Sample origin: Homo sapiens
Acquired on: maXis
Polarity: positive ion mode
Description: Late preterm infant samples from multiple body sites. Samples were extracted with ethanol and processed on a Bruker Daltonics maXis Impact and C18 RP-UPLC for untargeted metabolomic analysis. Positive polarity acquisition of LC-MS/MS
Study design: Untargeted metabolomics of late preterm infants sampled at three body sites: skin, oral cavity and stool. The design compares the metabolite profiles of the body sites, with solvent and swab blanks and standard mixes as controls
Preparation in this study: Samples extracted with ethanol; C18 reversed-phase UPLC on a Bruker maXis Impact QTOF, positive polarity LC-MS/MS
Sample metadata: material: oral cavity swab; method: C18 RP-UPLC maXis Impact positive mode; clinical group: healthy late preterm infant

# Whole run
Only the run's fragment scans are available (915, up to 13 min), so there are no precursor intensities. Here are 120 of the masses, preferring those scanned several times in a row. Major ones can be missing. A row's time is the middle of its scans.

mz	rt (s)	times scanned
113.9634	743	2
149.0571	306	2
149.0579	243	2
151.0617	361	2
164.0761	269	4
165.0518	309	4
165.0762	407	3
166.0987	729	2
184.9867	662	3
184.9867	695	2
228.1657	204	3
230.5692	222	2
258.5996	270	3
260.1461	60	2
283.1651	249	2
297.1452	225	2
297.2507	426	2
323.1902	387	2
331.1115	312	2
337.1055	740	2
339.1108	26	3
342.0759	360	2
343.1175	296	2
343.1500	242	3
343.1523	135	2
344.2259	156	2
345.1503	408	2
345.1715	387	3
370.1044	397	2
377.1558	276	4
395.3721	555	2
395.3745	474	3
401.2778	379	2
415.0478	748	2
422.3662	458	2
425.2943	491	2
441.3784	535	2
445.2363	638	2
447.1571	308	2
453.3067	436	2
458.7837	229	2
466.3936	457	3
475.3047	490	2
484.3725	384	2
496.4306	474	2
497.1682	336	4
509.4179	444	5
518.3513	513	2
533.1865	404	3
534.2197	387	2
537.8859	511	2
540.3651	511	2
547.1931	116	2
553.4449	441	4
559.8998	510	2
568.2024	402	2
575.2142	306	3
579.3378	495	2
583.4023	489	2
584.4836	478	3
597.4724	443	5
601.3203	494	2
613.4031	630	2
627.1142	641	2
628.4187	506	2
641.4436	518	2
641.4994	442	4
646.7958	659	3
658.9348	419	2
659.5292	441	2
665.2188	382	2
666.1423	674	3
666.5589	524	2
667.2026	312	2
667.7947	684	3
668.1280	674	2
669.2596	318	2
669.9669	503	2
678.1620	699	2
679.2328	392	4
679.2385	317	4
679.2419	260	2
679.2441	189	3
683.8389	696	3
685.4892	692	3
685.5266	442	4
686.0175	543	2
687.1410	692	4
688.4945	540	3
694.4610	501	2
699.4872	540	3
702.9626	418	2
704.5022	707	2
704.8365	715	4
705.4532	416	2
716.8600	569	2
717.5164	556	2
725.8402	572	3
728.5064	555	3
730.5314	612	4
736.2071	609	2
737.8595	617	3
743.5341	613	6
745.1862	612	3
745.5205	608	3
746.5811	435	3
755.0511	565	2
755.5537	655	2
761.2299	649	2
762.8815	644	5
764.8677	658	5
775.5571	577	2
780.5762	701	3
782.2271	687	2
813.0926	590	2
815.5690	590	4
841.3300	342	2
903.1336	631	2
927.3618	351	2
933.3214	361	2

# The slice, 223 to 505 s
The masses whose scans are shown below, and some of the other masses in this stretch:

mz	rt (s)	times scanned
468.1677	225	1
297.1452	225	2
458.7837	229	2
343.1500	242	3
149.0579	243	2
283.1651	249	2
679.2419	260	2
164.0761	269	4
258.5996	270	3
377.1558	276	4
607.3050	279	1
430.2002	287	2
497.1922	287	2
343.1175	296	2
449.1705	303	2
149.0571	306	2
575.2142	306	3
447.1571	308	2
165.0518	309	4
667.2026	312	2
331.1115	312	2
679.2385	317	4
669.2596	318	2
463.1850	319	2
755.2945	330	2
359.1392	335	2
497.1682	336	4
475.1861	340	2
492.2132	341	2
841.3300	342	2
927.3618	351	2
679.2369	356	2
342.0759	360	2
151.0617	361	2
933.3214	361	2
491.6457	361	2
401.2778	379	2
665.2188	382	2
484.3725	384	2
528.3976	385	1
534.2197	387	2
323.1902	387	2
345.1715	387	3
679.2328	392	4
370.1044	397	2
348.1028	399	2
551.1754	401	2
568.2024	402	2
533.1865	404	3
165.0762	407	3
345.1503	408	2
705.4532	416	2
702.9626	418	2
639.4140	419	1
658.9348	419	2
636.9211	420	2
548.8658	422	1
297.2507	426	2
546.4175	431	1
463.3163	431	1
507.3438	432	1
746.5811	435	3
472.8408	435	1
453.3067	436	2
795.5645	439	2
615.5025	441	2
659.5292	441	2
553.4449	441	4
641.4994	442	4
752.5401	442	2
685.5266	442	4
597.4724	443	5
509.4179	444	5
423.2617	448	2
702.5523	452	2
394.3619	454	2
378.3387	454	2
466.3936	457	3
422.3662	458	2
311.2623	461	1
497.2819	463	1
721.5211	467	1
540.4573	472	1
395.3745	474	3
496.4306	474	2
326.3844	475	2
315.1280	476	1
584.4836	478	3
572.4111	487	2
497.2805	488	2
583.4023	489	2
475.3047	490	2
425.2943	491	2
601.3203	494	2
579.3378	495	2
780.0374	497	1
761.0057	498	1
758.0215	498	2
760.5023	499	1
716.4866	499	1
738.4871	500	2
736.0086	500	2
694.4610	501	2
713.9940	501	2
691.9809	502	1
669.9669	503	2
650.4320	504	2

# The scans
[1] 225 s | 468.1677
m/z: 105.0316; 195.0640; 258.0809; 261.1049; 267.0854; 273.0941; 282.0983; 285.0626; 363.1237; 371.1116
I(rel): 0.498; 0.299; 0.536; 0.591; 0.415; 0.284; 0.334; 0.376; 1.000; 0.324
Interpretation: Reads as calcium adduct ion (CaC18H36O9S+). (p = 0.56)

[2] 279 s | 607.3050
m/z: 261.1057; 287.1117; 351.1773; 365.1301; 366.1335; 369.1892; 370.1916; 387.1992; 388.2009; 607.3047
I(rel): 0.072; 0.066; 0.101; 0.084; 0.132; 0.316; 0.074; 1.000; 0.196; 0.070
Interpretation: Tentative composition C30H48NaO11+. Another ion of the same compound would help confirm this. (p = 0.67).
Peak assignments: 607.3047 = C30H48NaO11+ precursor; 261.1057 = C13H18NaO4+

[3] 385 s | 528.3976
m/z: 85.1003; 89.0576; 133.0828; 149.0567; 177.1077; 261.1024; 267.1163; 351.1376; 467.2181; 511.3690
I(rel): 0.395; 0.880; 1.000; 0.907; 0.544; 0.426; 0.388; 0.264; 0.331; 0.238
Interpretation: Losses from the precursor: NH3 to 511.3690. By mass alone: 89.0576 C4H9O2+, 85.1003 C6H13+.

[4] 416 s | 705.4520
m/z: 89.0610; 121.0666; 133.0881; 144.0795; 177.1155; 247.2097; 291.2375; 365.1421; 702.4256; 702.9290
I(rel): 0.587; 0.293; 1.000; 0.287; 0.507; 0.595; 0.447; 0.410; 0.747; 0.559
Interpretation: By mass alone: 89.0610 C4H9O2+.

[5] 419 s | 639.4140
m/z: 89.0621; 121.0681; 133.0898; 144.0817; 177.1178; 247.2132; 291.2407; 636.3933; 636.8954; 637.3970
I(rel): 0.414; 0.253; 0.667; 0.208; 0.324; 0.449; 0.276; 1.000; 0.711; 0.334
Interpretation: Tentative composition C33H60NaO10+. This scan alone may not settle the call.

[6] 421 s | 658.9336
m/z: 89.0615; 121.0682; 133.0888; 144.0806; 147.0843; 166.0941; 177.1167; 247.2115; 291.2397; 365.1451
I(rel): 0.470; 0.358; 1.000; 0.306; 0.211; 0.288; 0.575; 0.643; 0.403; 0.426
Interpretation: By mass alone: 144.0806 C10H10N+.

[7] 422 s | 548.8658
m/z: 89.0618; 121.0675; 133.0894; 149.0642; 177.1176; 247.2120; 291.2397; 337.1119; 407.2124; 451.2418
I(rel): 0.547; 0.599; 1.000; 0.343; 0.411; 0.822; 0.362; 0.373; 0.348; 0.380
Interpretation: No confident match or formula.

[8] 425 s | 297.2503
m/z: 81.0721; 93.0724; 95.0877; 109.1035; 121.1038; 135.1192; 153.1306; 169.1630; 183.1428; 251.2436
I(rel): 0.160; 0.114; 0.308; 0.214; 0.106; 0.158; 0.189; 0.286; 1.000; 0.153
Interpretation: Losses from the precursor: CH2O2 to 251.2436.

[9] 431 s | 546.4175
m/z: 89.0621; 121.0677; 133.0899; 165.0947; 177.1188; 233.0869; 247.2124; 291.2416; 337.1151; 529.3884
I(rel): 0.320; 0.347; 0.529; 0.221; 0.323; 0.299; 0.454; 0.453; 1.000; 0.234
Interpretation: Losses from the precursor: NH3 to 529.3884.

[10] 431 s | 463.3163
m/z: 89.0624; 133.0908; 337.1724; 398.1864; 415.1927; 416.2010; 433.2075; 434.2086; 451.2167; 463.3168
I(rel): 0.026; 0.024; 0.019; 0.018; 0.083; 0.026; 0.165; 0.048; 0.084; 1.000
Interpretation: Tentative composition C24H44N2NaO5+. Another ion of the same compound would help confirm this.

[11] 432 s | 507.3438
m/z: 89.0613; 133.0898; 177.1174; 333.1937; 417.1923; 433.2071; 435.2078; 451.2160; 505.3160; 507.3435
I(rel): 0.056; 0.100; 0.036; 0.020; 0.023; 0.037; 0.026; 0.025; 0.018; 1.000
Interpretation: Not annotated.

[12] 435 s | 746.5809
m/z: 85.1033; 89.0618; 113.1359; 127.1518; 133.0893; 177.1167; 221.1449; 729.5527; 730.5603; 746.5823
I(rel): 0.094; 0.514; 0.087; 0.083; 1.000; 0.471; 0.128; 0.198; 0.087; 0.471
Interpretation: Losses from the precursor: NH3 to 729.5527.

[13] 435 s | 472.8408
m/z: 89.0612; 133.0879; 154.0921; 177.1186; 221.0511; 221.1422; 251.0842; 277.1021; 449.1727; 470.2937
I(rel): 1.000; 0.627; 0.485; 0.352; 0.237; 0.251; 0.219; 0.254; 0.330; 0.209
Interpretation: By mass alone: 89.0612 C4H9O2+.

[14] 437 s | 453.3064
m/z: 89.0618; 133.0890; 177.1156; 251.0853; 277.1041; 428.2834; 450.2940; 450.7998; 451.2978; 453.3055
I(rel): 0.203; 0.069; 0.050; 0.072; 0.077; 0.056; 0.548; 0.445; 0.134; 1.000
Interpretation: Unknown.

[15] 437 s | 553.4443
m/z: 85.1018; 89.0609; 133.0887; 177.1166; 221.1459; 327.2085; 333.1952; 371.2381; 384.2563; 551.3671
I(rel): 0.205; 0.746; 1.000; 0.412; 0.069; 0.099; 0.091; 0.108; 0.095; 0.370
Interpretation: Tentative composition C28H61N2O8+. Another ion of the same compound would help confirm this. (p = 0.88).
Peak assignments: 384.2563 = C17H38NO8+; 371.2381 = C15H35N2O8+; 327.2085 = C13H31N2O7+; 221.1459 = C9H21N2O4+; 85.1018 = C6H13+

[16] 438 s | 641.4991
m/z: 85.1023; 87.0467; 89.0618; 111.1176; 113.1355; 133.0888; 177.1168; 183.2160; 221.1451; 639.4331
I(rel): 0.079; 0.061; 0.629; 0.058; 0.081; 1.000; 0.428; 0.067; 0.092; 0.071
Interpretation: By mass alone: 111.1176 C8H15+, 85.1023 C6H13+.

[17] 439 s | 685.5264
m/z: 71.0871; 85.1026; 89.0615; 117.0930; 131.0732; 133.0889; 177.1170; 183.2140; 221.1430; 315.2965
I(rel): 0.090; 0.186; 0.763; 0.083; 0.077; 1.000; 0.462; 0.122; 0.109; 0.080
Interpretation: By mass alone: 85.1026 C6H13+, 71.0871 C5H11+.

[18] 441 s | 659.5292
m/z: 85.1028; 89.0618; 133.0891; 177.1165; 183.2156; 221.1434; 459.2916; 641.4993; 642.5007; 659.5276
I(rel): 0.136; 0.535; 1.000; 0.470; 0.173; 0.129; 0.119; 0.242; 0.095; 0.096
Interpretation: Tentative composition C39H72NaO6+. This spectrum alone may not be enough to confirm it. Some main peaks are unassigned, so the spectrum may be mixed.

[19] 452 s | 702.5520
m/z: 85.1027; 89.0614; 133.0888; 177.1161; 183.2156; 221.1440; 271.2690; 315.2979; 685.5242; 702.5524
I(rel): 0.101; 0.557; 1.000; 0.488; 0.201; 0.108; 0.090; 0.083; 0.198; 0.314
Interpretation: Losses from the precursor: NH3 to 685.5242. By mass alone: 85.1027 C6H13+.

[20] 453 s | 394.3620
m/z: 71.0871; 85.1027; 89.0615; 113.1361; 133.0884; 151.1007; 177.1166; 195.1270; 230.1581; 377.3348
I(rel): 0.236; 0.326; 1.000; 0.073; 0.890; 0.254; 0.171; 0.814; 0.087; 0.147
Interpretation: Losses from the precursor: NH3 to 377.3348. By mass alone: 85.1027 C6H13+, 71.0871 C5H11+.

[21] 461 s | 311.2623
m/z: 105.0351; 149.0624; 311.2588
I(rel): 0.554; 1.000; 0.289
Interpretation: Tentative composition C19H35O3+. Another ion of the same compound would help confirm this. Some main peaks are unassigned, so the spectrum may be mixed.

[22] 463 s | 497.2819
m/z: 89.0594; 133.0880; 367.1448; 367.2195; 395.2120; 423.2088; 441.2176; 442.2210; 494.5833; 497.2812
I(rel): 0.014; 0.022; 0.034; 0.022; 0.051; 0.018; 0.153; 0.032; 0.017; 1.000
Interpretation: Losses from the precursor: C4H8 to 441.2176. By mass alone: 89.0594 C4H9O2+.

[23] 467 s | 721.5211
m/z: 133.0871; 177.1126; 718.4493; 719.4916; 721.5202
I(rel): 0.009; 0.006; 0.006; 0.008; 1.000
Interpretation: Tentative composition C40H74NaO9+. Another ion of the same compound would help confirm this. (p = 0.73)

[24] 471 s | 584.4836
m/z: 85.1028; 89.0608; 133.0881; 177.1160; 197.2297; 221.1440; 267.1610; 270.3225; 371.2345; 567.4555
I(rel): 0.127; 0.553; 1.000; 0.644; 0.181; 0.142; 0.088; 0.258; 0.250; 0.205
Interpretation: Losses from the precursor: NH3 to 567.4555. By mass alone: 89.0608 C4H9O2+.

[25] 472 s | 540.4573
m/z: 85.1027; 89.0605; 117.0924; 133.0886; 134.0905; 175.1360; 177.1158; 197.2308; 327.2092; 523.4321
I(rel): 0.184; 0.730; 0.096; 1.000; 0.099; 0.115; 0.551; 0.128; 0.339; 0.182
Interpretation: Tentative composition C32H62NO5+. This scan alone may not settle the call. (p = 0.67).
Peak assignments: 523.4321 = C32H59O5+ (loss of NH3); 117.0924 = C6H13O2+; 85.1027 = C6H13+

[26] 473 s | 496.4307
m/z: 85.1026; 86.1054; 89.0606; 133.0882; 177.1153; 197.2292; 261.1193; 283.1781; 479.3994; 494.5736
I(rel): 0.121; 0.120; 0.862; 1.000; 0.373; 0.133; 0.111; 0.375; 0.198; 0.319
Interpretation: Losses from the precursor: NH3 to 479.3994. By mass alone: 89.0606 C4H9O2+, 85.1026 C6H13+.

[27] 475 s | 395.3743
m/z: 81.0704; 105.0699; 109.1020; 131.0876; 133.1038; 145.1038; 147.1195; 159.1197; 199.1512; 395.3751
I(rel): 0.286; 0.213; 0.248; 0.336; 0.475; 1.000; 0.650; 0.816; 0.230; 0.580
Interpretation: By mass alone: 109.1020 C8H13+, 81.0704 C6H9+.

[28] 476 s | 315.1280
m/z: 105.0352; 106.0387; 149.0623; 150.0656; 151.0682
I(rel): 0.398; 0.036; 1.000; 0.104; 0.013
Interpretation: Tentative formulas, best first: C16H19N4OS+ 0.36.

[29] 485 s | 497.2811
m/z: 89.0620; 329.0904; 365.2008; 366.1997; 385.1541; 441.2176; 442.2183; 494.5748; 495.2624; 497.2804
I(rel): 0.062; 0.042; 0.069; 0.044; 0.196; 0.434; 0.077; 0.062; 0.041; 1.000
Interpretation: [M+Na]+ of C28H43O4P; best candidate, uncertain: bis(2,4-ditert-butylphenyl) hydrogen phosphate, CC(C)(C)c1ccc(OP(=O)(O)Oc2ccc(C(C)(C)C)cc2C(C)(C)C)c(C(C)(C)C)c1. (p = 0.54). Likely class: Organic phosphoric acids and derivatives. Another ion of the same compound would help confirm this.
Peak assignments: 497.2804 = C28H43NaO4P+ precursor; 441.2176 = C24H35NaO4P+ (loss of C4H8); 385.1541 = C20H27NaO4P+; 329.0904 = C16H19NaO4P+

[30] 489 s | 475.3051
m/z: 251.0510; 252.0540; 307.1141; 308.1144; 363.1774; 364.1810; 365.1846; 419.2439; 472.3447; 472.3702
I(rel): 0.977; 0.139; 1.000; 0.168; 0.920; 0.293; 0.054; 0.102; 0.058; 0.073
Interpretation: Tentative formulas, best first: C28H43O6+ 0.37.

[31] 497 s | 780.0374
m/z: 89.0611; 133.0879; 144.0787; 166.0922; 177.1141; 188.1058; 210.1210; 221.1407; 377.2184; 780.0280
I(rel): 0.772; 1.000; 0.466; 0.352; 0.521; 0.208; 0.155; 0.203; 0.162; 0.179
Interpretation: By mass alone: 89.0611 C4H9O2+.

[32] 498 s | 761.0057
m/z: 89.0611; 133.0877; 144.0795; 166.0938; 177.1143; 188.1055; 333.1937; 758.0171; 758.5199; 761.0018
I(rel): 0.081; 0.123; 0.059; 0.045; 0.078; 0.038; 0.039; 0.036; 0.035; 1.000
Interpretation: By mass alone: 89.0611 C4H9O2+.

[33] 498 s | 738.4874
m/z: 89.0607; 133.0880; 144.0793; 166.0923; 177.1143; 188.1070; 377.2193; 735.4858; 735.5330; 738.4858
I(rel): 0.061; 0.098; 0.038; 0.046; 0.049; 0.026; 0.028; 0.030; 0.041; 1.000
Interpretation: By mass alone: 89.0607 C4H9O2+.

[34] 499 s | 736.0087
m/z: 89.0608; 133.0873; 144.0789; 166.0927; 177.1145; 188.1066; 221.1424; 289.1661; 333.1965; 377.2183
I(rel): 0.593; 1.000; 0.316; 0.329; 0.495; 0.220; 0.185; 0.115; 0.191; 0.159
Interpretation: By mass alone: 89.0608 C4H9O2+.

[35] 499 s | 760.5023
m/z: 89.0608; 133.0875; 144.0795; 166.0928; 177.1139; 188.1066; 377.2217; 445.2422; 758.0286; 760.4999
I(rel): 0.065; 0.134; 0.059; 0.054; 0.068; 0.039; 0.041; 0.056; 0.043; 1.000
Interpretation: By mass alone: 89.0608 C4H9O2+.

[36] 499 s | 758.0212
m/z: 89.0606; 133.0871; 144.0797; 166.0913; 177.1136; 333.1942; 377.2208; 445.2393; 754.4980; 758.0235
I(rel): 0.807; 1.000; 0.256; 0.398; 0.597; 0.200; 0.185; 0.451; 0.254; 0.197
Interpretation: By mass alone: 89.0606 C4H9O2+.

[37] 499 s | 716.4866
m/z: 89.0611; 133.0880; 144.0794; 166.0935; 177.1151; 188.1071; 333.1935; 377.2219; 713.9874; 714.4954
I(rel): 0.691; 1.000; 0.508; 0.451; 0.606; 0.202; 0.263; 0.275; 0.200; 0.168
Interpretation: By mass alone: 89.0611 C4H9O2+.

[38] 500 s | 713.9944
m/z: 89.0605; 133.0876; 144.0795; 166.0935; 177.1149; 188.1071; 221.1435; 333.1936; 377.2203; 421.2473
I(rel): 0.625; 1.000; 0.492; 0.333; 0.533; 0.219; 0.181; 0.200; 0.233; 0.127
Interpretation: By mass alone: 89.0605 C4H9O2+.

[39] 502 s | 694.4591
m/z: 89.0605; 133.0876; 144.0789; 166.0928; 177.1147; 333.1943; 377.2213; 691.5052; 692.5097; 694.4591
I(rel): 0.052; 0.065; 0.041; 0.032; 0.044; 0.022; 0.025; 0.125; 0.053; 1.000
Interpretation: By mass alone: 89.0605 C4H9O2+.

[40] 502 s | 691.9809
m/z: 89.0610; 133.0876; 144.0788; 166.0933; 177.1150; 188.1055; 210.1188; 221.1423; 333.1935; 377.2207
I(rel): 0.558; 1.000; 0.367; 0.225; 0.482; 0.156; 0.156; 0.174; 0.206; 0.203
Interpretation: By mass alone: 89.0610 C4H9O2+.

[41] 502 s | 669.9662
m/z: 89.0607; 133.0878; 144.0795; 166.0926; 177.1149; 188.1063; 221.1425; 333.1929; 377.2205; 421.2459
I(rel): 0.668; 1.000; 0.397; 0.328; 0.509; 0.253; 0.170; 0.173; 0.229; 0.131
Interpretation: By mass alone: 89.0607 C4H9O2+.

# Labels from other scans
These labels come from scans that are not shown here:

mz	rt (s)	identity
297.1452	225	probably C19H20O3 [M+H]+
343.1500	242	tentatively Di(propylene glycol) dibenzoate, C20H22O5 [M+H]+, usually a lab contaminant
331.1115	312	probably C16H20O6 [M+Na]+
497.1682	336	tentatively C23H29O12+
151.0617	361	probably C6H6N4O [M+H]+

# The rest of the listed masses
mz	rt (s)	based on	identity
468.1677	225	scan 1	probably a calcium adduct ion
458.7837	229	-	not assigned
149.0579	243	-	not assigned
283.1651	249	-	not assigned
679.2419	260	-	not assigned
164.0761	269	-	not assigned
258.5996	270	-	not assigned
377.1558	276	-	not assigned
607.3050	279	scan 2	tentatively C30H48NaO11+
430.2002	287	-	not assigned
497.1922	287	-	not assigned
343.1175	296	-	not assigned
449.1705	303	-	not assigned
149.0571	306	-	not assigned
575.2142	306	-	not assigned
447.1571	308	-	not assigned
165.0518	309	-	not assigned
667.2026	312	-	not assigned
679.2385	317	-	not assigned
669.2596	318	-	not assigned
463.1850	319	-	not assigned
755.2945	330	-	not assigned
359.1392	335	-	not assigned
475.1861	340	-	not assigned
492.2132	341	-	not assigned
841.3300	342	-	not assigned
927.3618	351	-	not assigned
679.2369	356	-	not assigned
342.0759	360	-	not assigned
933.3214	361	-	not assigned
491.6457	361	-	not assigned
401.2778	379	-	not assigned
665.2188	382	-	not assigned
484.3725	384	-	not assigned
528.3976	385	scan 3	not assigned
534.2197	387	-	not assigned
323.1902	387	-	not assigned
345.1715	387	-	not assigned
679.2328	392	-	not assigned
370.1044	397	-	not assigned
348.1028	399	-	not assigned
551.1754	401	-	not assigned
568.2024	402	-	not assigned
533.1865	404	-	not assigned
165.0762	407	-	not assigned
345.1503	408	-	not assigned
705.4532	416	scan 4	not assigned
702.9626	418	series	likely a PEG-type polymer or detergent, in a series with steps of C2H4O
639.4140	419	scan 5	tentatively C33H60NaO10+
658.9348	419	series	likely a PEG-type polymer or detergent, in a series with steps of C2H4O
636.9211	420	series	likely a PEG-type polymer or detergent, in a series with steps of C2H4O
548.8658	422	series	likely a PEG-type polymer or detergent, in a series with steps of C2H4O
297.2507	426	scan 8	not assigned
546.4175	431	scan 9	not assigned
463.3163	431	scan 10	tentatively C24H44N2NaO5+
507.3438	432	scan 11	not assigned
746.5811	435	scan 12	not assigned
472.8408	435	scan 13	not assigned
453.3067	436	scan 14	not assigned
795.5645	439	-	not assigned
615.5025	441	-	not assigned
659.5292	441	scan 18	tentatively C39H72NaO6+ (the spectrum may be mixed)
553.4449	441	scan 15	tentatively C28H61N2O8+
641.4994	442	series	likely a PEG-type polymer or detergent, in a series with steps of C2H4O
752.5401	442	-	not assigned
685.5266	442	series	likely a PEG-type polymer or detergent, in a series with steps of C2H4O
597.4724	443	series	likely a PEG-type polymer or detergent, in a series with steps of C2H4O
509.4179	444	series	likely a PEG-type polymer or detergent, in a series with steps of C2H4O
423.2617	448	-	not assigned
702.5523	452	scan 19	not assigned
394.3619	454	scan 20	not assigned
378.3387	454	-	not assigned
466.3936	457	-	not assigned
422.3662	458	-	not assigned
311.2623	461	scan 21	tentatively C19H35O3+ (the spectrum may be mixed)
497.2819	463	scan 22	not assigned
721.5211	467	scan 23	tentatively C40H74NaO9+
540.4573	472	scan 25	tentatively C32H62NO5+
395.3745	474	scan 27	not assigned
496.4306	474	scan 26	not assigned
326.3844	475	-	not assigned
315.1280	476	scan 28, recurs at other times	not assigned (perhaps background, or a peak's tail)
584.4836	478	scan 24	not assigned
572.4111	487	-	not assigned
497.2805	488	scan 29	tentatively bis(2,4-ditert-butylphenyl) hydrogen phosphate, C28H43O4P [M+Na]+, usually a lab contaminant
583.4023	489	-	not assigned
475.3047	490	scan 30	not assigned
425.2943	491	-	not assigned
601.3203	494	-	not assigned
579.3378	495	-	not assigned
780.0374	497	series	likely a PEG-type polymer or detergent, in a series with steps of C2H4O
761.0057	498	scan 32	not assigned
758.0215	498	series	likely a PEG-type polymer or detergent, in a series with steps of C2H4O
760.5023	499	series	likely a PEG-type polymer or detergent, in a series with steps of C2H4O
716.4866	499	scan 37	not assigned
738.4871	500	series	likely a PEG-type polymer or detergent, in a series with steps of C2H4O
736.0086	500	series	likely a PEG-type polymer or detergent, in a series with steps of C2H4O
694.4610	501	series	likely a PEG-type polymer or detergent, in a series with steps of C2H4O
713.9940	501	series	likely a PEG-type polymer or detergent, in a series with steps of C2H4O
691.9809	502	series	likely a PEG-type polymer or detergent, in a series with steps of C2H4O
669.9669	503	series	likely a PEG-type polymer or detergent, in a series with steps of C2H4O
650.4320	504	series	likely a PEG-type polymer or detergent, in a series with steps of C2H4O